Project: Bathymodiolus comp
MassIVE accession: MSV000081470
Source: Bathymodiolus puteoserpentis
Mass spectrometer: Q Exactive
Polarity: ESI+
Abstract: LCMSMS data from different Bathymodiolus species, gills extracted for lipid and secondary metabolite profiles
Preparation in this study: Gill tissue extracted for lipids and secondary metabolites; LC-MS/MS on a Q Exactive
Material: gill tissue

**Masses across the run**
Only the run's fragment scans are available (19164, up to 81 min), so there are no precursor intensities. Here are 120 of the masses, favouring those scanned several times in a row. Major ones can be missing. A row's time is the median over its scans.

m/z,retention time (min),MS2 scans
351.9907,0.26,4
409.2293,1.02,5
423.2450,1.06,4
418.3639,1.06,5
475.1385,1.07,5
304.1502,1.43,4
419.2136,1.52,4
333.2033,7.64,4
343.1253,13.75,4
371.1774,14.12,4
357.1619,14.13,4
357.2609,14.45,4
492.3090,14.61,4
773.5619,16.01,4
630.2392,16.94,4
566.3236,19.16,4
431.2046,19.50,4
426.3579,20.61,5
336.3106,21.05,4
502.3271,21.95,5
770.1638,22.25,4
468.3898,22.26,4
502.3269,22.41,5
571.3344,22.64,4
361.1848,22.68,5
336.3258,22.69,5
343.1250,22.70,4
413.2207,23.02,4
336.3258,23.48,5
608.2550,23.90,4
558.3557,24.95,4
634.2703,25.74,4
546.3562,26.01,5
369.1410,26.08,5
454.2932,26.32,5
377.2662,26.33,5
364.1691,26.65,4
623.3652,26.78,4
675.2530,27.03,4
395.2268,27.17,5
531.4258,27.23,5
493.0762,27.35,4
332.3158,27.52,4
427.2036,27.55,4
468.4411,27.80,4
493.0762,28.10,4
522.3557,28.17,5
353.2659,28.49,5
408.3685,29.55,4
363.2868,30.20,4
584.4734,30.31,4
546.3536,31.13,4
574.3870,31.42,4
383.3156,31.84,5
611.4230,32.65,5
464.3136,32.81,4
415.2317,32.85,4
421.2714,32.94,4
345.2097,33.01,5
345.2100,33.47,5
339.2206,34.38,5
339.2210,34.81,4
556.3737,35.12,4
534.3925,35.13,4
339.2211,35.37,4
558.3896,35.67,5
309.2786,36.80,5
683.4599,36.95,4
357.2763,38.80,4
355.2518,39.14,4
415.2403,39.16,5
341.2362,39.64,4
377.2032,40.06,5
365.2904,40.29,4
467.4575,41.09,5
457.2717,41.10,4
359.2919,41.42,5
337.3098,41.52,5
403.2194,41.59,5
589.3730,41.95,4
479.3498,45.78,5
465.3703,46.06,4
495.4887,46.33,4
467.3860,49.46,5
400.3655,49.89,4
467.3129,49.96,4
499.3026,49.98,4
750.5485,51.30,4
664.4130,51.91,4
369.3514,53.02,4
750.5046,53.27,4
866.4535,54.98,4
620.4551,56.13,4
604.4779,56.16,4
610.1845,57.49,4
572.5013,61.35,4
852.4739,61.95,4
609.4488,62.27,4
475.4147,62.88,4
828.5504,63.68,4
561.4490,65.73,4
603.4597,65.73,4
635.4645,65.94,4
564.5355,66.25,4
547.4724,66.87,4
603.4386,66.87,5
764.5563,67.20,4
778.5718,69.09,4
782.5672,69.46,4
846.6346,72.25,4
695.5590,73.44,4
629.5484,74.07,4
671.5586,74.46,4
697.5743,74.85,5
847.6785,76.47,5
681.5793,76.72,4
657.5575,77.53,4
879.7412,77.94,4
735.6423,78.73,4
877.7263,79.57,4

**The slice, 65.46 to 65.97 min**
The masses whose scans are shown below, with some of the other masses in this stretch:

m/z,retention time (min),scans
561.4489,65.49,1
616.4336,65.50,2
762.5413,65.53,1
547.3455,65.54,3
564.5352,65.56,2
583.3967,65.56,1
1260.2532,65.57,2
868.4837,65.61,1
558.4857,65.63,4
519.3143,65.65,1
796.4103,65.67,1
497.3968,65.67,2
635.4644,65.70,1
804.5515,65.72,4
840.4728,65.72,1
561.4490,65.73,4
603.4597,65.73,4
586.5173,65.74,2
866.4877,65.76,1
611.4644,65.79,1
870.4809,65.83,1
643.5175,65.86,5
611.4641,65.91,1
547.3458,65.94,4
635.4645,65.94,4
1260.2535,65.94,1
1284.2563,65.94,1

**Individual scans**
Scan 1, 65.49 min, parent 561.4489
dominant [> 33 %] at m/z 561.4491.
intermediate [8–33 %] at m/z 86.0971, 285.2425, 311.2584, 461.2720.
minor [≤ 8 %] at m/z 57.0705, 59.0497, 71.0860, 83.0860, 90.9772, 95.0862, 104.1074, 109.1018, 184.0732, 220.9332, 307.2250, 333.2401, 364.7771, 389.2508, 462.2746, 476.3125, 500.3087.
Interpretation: Fragments with one fitting formula: 109.1018 C8H13+, 104.1074 C5H14NO+, 95.0862 C7H11+, 86.0971 C5H12N+, 83.0860 C6H11+, 71.0860 C5H11+, 59.0497 C3H7O+, 57.0705 C4H9+.

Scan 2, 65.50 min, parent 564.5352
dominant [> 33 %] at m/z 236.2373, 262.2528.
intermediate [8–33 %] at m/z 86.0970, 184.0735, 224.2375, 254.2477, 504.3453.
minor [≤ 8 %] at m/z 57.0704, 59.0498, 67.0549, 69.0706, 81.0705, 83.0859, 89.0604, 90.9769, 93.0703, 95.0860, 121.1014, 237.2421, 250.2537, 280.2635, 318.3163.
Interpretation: Ion C36H70NO3+, likely [M+H]+ of C36H69NO3; structure open. Confidence 0.95. Likely class: Sphingolipids.
Assigned peaks: 59.0498 = C3H7O+; 69.0706 = C5H9+; 86.0970 = C5H12N+; 93.0703 = C7H9+; 95.0860 = C7H11+; 224.2375 = C15H30N+; 236.2373 = C16H30N+; 262.2528 = C18H32N+; 280.2635 = C18H34NO+; 318.3163 = C22H40N+

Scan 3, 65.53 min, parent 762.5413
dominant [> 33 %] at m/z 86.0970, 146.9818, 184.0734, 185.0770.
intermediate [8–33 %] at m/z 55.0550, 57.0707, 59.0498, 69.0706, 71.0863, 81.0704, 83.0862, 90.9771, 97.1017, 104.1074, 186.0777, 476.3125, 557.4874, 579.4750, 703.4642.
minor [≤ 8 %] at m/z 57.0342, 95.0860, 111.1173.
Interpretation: Tentative composition C42H78NNaO7P+. Confidence 0.83. Likely class: Glycerophospholipids. A better scan would help confirm this.
Assigned peaks: 55.0550 = C4H7+; 57.0342 = C3H5O+; 57.0707 = C4H9+; 59.0498 = C3H7O+; 69.0706 = C5H9+; 71.0863 = C5H11+; 81.0704 = C6H9+; 83.0862 = C6H11+; 86.0970 = C5H12N+; 95.0860 = C7H11+; 97.1017 = C7H13+; 104.1074 = C5H14NO+; 111.1173 = C8H15+; 146.9818 = C2H5NaO4P+; 476.3125 = C22H48NNaO6P+

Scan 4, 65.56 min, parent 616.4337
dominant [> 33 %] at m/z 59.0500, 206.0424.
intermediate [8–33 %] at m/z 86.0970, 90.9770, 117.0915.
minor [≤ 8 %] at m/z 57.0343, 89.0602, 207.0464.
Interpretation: Fragments with one fitting formula: 117.0915 C6H13O2+, 89.0602 C4H9O2+, 86.0970 C5H12N+, 59.0500 C3H7O+, 57.0343 C3H5O+.

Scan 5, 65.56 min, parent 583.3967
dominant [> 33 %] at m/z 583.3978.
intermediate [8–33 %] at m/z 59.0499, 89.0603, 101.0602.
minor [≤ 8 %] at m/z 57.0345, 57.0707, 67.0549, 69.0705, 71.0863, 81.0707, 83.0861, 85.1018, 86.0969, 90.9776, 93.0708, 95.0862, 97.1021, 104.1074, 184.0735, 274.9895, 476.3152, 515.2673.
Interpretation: Fragments with one fitting formula: 104.1074 C5H14NO+, 101.0602 C5H9O2+, 97.1021 C7H13+, 95.0862 C7H11+, 93.0708 C7H9+, 89.0603 C4H9O2+, 86.0969 C5H12N+, 85.1018 C6H13+, 83.0861 C6H11+, 81.0707 C6H9+, 71.0863 C5H11+, 69.0705 C5H9+, 67.0549 C5H7+, 59.0499 C3H7O+, 57.0707 C4H9+. Commonly read as 104.1074 (choline), 89.0603 (polyethylene glycol unit), though other structures fit. Ranked ion formulas (unconfirmed): C31H55N2O8+, score 0.10.

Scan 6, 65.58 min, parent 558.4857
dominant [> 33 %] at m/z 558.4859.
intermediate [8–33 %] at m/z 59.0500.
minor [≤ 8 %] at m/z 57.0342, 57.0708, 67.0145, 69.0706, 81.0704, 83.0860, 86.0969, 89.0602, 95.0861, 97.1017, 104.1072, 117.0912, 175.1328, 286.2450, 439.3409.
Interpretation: Tentatively the lipid Cer 34:2;O2 (C34H65NO3, [M+Na]+). Another ion of the same compound would help confirm this. Confidence 0.68.
Assigned peaks: 57.0342 = C3H5O+; 57.0708 = C4H9+; 59.0500 = C3H7O+; 69.0706 = C5H9+; 81.0704 = C6H9+; 83.0860 = C6H11+; 86.0969 = C5H12N+; 95.0861 = C7H11+; 104.1072 = C5H14NO+; 117.0912 = C6H13O2+; 558.4859 = C34H65NNaO3+ (precursor)

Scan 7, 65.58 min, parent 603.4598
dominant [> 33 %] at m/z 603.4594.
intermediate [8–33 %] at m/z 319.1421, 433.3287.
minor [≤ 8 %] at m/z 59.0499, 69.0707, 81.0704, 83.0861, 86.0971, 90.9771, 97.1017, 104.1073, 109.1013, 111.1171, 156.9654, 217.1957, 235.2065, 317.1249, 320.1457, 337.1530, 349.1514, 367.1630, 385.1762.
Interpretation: Fragments with one fitting formula: 111.1171 C8H15+, 109.1013 C8H13+, 104.1073 C5H14NO+, 97.1017 C7H13+, 86.0971 C5H12N+, 83.0861 C6H11+, 81.0704 C6H9+, 69.0707 C5H9+, 59.0499 C3H7O+.

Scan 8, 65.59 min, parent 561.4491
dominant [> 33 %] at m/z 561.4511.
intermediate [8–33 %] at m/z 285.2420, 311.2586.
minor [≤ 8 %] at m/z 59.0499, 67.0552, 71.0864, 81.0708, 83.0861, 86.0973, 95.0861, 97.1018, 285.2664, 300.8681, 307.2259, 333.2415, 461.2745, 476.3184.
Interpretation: Fragments with one fitting formula: 97.1018 C7H13+, 95.0861 C7H11+, 86.0973 C5H12N+, 83.0861 C6H11+, 59.0499 C3H7O+.

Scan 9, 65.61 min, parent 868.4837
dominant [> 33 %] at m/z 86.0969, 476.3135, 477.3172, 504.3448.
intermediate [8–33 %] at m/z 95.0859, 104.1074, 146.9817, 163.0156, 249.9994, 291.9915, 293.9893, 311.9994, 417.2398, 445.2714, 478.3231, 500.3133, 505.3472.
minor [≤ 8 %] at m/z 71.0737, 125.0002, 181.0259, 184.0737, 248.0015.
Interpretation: Fragments with one fitting formula: 104.1074 C5H14NO+, 95.0859 C7H11+, 86.0969 C5H12N+.

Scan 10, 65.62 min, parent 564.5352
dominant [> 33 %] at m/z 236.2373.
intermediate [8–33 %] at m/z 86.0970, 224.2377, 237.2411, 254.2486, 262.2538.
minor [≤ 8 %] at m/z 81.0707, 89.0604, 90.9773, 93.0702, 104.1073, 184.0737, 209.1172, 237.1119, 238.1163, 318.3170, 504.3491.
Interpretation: Tentatively the lipid Cer 36:2;O2 (C36H69NO3, [M+H]+). Confidence 0.50.
Assigned peaks: 86.0970 = C5H12N+; 104.1073 = C5H14NO+; 209.1172 = C12H17O3+; 224.2377 = C15H30N+; 236.2373 = C16H30N+; 254.2486 = C16H32NO+; 262.2538 = C18H32N+

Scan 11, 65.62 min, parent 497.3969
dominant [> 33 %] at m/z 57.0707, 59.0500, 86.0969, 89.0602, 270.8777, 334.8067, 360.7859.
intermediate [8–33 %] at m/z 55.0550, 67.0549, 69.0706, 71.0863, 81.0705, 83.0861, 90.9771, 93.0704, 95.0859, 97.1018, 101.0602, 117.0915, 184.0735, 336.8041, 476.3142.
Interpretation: Fragments with one fitting formula: 117.0915 C6H13O2+, 101.0602 C5H9O2+, 97.1018 C7H13+, 95.0859 C7H11+, 93.0704 C7H9+, 89.0602 C4H9O2+, 86.0969 C5H12N+, 83.0861 C6H11+, 81.0705 C6H9+, 71.0863 C5H11+, 69.0706 C5H9+, 67.0549 C5H7+, 59.0500 C3H7O+, 55.0550 C4H7+. Commonly read as 89.0602 (polyethylene glycol unit), though other structures fit.

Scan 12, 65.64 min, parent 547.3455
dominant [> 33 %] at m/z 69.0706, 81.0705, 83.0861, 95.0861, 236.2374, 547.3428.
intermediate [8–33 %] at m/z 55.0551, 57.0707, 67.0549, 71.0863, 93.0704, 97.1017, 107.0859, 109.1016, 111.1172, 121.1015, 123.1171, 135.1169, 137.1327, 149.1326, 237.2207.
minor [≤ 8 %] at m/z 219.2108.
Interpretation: Fragments with one fitting formula: 149.1326 C11H17+, 137.1327 C10H17+, 135.1169 C10H15+, 123.1171 C9H15+, 121.1015 C9H13+, 111.1172 C8H15+, 109.1016 C8H13+, 107.0859 C8H11+, 97.1017 C7H13+, 95.0861 C7H11+, 93.0704 C7H9+, 83.0861 C6H11+, 81.0705 C6H9+, 71.0863 C5H11+, 69.0706 C5H9+, 67.0549 C5H7+, 57.0707 C4H9+.

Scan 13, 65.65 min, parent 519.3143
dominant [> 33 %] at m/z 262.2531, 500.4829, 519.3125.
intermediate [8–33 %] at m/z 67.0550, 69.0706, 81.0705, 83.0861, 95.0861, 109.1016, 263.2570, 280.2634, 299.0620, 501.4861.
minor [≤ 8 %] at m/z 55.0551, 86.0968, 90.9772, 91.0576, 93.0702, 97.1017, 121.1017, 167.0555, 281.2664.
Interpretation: Fragments with one fitting formula: 121.1017 C9H13+, 109.1016 C8H13+, 97.1017 C7H13+, 95.0861 C7H11+, 93.0702 C7H9+, 86.0968 C5H12N+, 83.0861 C6H11+, 81.0705 C6H9+, 69.0706 C5H9+, 67.0550 C5H7+.

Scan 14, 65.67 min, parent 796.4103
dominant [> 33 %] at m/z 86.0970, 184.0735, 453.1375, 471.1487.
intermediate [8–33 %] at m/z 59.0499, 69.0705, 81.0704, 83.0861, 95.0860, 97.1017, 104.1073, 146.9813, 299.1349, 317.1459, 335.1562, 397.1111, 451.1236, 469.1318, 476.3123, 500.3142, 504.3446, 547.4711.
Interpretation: Fragments with one fitting formula: 104.1073 C5H14NO+, 97.1017 C7H13+, 95.0860 C7H11+, 86.0970 C5H12N+, 83.0861 C6H11+, 81.0704 C6H9+, 69.0705 C5H9+, 59.0499 C3H7O+.

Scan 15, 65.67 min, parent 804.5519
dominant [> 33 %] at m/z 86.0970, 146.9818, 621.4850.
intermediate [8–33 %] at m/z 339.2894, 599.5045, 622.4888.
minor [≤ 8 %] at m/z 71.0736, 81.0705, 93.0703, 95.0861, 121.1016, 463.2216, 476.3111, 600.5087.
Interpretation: Tentatively the lipid PC 36:4 (C44H80NO8P, [M+Na]+). Confidence 0.58.
Assigned peaks: 86.0970 = C5H12N+; 95.0861 = C7H11+; 146.9818 = C2H5NaO4P+

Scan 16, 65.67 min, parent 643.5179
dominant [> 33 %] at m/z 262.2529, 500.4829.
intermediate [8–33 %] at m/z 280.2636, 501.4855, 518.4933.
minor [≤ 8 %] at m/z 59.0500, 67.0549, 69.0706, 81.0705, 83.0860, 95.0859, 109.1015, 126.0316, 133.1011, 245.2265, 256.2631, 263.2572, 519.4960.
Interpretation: Tentatively CCCCCCCCCC=CCCC=CC(O)C(COP(=O)(O)CCN)NC(=O)CCCCCCCCCCCCCCC or a related isomer (C36H71N2O5P, [M+H]+). Confidence 0.52. Likely class: Sphingolipids.
Assigned peaks: 59.0500 = C3H7O+; 67.0549 = C5H7+; 81.0705 = C6H9+; 83.0860 = C6H11+; 95.0859 = C7H11+; 109.1015 = C8H13+; 262.2529 = C18H32N+; 280.2636 = C18H34NO+; 500.4829 = C34H62NO+; 518.4933 = C34H64NO2+ (loss of C2H8NO3P)
Possible structures for C36H71N2O5P [M+H]+ (probability): 28% CCCCCCCCCC=CCCC=CC(O)C(COP(=O)(O)CCN)NC(=O)CCCCCCCCCCCCCCC; 72% not listed

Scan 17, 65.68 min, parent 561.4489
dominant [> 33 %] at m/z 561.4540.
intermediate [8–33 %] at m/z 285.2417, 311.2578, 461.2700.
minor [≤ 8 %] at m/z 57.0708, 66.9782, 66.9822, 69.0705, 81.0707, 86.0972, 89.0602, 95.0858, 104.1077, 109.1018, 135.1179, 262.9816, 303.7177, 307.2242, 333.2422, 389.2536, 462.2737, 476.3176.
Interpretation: Fragments with one fitting formula: 109.1018 C8H13+, 104.1077 C5H14NO+, 95.0858 C7H11+, 89.0602 C4H9O2+, 86.0972 C5H12N+, 81.0707 C6H9+, 69.0705 C5H9+. Commonly read as 86.0972 (leucine or isoleucine immonium), though other structures fit.

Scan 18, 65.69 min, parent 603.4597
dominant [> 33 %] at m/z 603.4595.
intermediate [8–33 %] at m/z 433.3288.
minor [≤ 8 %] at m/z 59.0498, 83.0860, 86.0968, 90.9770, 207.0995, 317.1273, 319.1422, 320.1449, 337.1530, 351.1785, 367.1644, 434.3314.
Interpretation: Fragments with one fitting formula: 86.0968 C5H12N+, 59.0498 C3H7O+.

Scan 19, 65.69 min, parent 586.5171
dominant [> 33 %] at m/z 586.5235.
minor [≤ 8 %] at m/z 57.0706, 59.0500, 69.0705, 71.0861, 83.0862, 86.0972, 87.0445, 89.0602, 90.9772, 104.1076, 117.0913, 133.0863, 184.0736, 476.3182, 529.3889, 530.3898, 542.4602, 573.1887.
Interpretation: Fragments with one fitting formula: 133.0863 C6H13O3+, 117.0913 C6H13O2+, 104.1076 C5H14NO+, 89.0602 C4H9O2+, 87.0445 C4H7O2+, 86.0972 C5H12N+, 83.0862 C6H11+, 71.0861 C5H11+, 69.0705 C5H9+, 59.0500 C3H7O+, 57.0706 C4H9+. Commonly read as 133.0863 (polyethylene glycol unit), 104.1076 (choline), 89.0602 (polyethylene glycol unit), though other structures fit.

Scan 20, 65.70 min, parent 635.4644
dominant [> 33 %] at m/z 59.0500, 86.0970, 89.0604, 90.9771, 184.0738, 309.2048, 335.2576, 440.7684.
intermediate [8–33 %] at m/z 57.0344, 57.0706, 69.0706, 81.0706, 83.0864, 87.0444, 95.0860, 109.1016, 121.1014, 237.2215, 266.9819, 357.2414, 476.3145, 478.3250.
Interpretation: Fragments with one fitting formula: 121.1014 C9H13+, 109.1016 C8H13+, 95.0860 C7H11+, 89.0604 C4H9O2+, 87.0444 C4H7O2+, 86.0970 C5H12N+, 83.0864 C6H11+, 81.0706 C6H9+, 69.0706 C5H9+, 57.0706 C4H9+. Commonly read as 89.0604 (polyethylene glycol unit), though other structures fit.

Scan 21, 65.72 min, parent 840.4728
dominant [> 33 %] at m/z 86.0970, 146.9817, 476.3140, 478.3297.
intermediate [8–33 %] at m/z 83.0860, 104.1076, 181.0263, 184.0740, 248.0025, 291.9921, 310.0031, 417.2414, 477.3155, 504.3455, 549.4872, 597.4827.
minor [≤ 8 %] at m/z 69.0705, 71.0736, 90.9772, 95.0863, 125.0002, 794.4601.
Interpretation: Fragments with one fitting formula: 104.1076 C5H14NO+, 95.0863 C7H11+, 86.0970 C5H12N+, 83.0860 C6H11+, 69.0705 C5H9+.

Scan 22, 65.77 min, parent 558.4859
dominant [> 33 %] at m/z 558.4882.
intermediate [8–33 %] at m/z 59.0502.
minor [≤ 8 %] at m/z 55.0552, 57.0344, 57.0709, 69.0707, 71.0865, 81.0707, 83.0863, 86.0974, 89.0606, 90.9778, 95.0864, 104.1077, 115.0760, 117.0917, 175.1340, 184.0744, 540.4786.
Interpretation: Fragments with one fitting formula: 117.0917 C6H13O2+, 104.1077 C5H14NO+, 95.0864 C7H11+, 89.0606 C4H9O2+, 86.0974 C5H12N+, 69.0707 C5H9+.

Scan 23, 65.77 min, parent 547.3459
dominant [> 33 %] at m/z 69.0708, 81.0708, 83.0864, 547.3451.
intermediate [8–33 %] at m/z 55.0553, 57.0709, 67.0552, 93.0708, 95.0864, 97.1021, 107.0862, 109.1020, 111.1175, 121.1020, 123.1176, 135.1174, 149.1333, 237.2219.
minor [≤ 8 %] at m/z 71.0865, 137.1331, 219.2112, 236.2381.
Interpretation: Fragments with one fitting formula: 149.1333 C11H17+, 137.1331 C10H17+, 135.1174 C10H15+, 123.1176 C9H15+, 121.1020 C9H13+, 111.1175 C8H15+, 109.1020 C8H13+, 107.0862 C8H11+, 97.1021 C7H13+, 95.0864 C7H11+, 93.0708 C7H9+, 83.0864 C6H11+.

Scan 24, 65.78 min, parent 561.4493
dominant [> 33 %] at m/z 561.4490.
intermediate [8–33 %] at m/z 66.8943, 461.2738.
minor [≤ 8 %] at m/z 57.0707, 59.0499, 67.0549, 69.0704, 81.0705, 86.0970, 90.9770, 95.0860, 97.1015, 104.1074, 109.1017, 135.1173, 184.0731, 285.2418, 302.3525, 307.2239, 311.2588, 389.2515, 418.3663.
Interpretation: Fragments with one fitting formula: 135.1173 C10H15+, 109.1017 C8H13+, 104.1074 C5H14NO+, 97.1015 C7H13+, 95.0860 C7H11+, 86.0970 C5H12N+, 81.0705 C6H9+, 69.0704 C5H9+, 67.0549 C5H7+, 59.0499 C3H7O+, 57.0707 C4H9+.

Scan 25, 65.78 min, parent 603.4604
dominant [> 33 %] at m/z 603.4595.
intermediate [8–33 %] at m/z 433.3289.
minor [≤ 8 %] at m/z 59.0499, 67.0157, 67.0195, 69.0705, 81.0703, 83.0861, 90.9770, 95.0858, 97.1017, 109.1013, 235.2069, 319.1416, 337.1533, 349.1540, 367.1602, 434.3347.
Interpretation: Tentative composition C35H64NaO6+. The call may need more than this one scan.

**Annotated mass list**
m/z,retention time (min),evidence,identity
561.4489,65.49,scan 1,unknown
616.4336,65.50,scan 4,unknown
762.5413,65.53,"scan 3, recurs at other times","tentatively C42H78NNaO7P+ (perhaps background, or a peak's tail)"
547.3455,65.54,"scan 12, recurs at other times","unknown (perhaps background, or a peak's tail)"
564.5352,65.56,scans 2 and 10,"tentatively Cer 36:2;O2, C36H69NO3 [M+H]+"
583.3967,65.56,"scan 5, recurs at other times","unknown (perhaps background, or a peak's tail)"
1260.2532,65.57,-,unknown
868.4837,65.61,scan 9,unknown
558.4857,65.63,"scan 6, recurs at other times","tentatively Cer 34:2;O2, C34H65NO3 [M+Na]+ (perhaps background, or a peak's tail)"
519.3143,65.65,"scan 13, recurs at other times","unknown (perhaps background, or a peak's tail)"
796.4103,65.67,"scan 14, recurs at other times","unknown (perhaps background, or a peak's tail)"
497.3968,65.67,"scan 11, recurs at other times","unknown (perhaps background, or a peak's tail)"
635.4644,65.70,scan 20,unknown
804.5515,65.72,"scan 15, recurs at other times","tentatively PC 36:4, C44H80NO8P [M+Na]+ (perhaps background, or a peak's tail)"
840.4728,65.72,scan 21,unknown
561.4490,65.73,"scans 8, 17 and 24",unknown
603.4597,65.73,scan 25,tentatively C35H64NaO6+
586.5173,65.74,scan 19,unknown
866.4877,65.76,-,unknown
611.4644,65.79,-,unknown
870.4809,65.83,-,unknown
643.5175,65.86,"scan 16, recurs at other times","tentatively CCCCCCCCCC=CCCC=CC(O)C(COP(=O)(O)CCN)NC(=O)CCCCCCCCCCCCCCC or an isomer, C36H71N2O5P [M+H]+ (perhaps background, or a peak's tail)"
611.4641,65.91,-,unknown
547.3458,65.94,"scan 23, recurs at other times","unknown (perhaps background, or a peak's tail)"
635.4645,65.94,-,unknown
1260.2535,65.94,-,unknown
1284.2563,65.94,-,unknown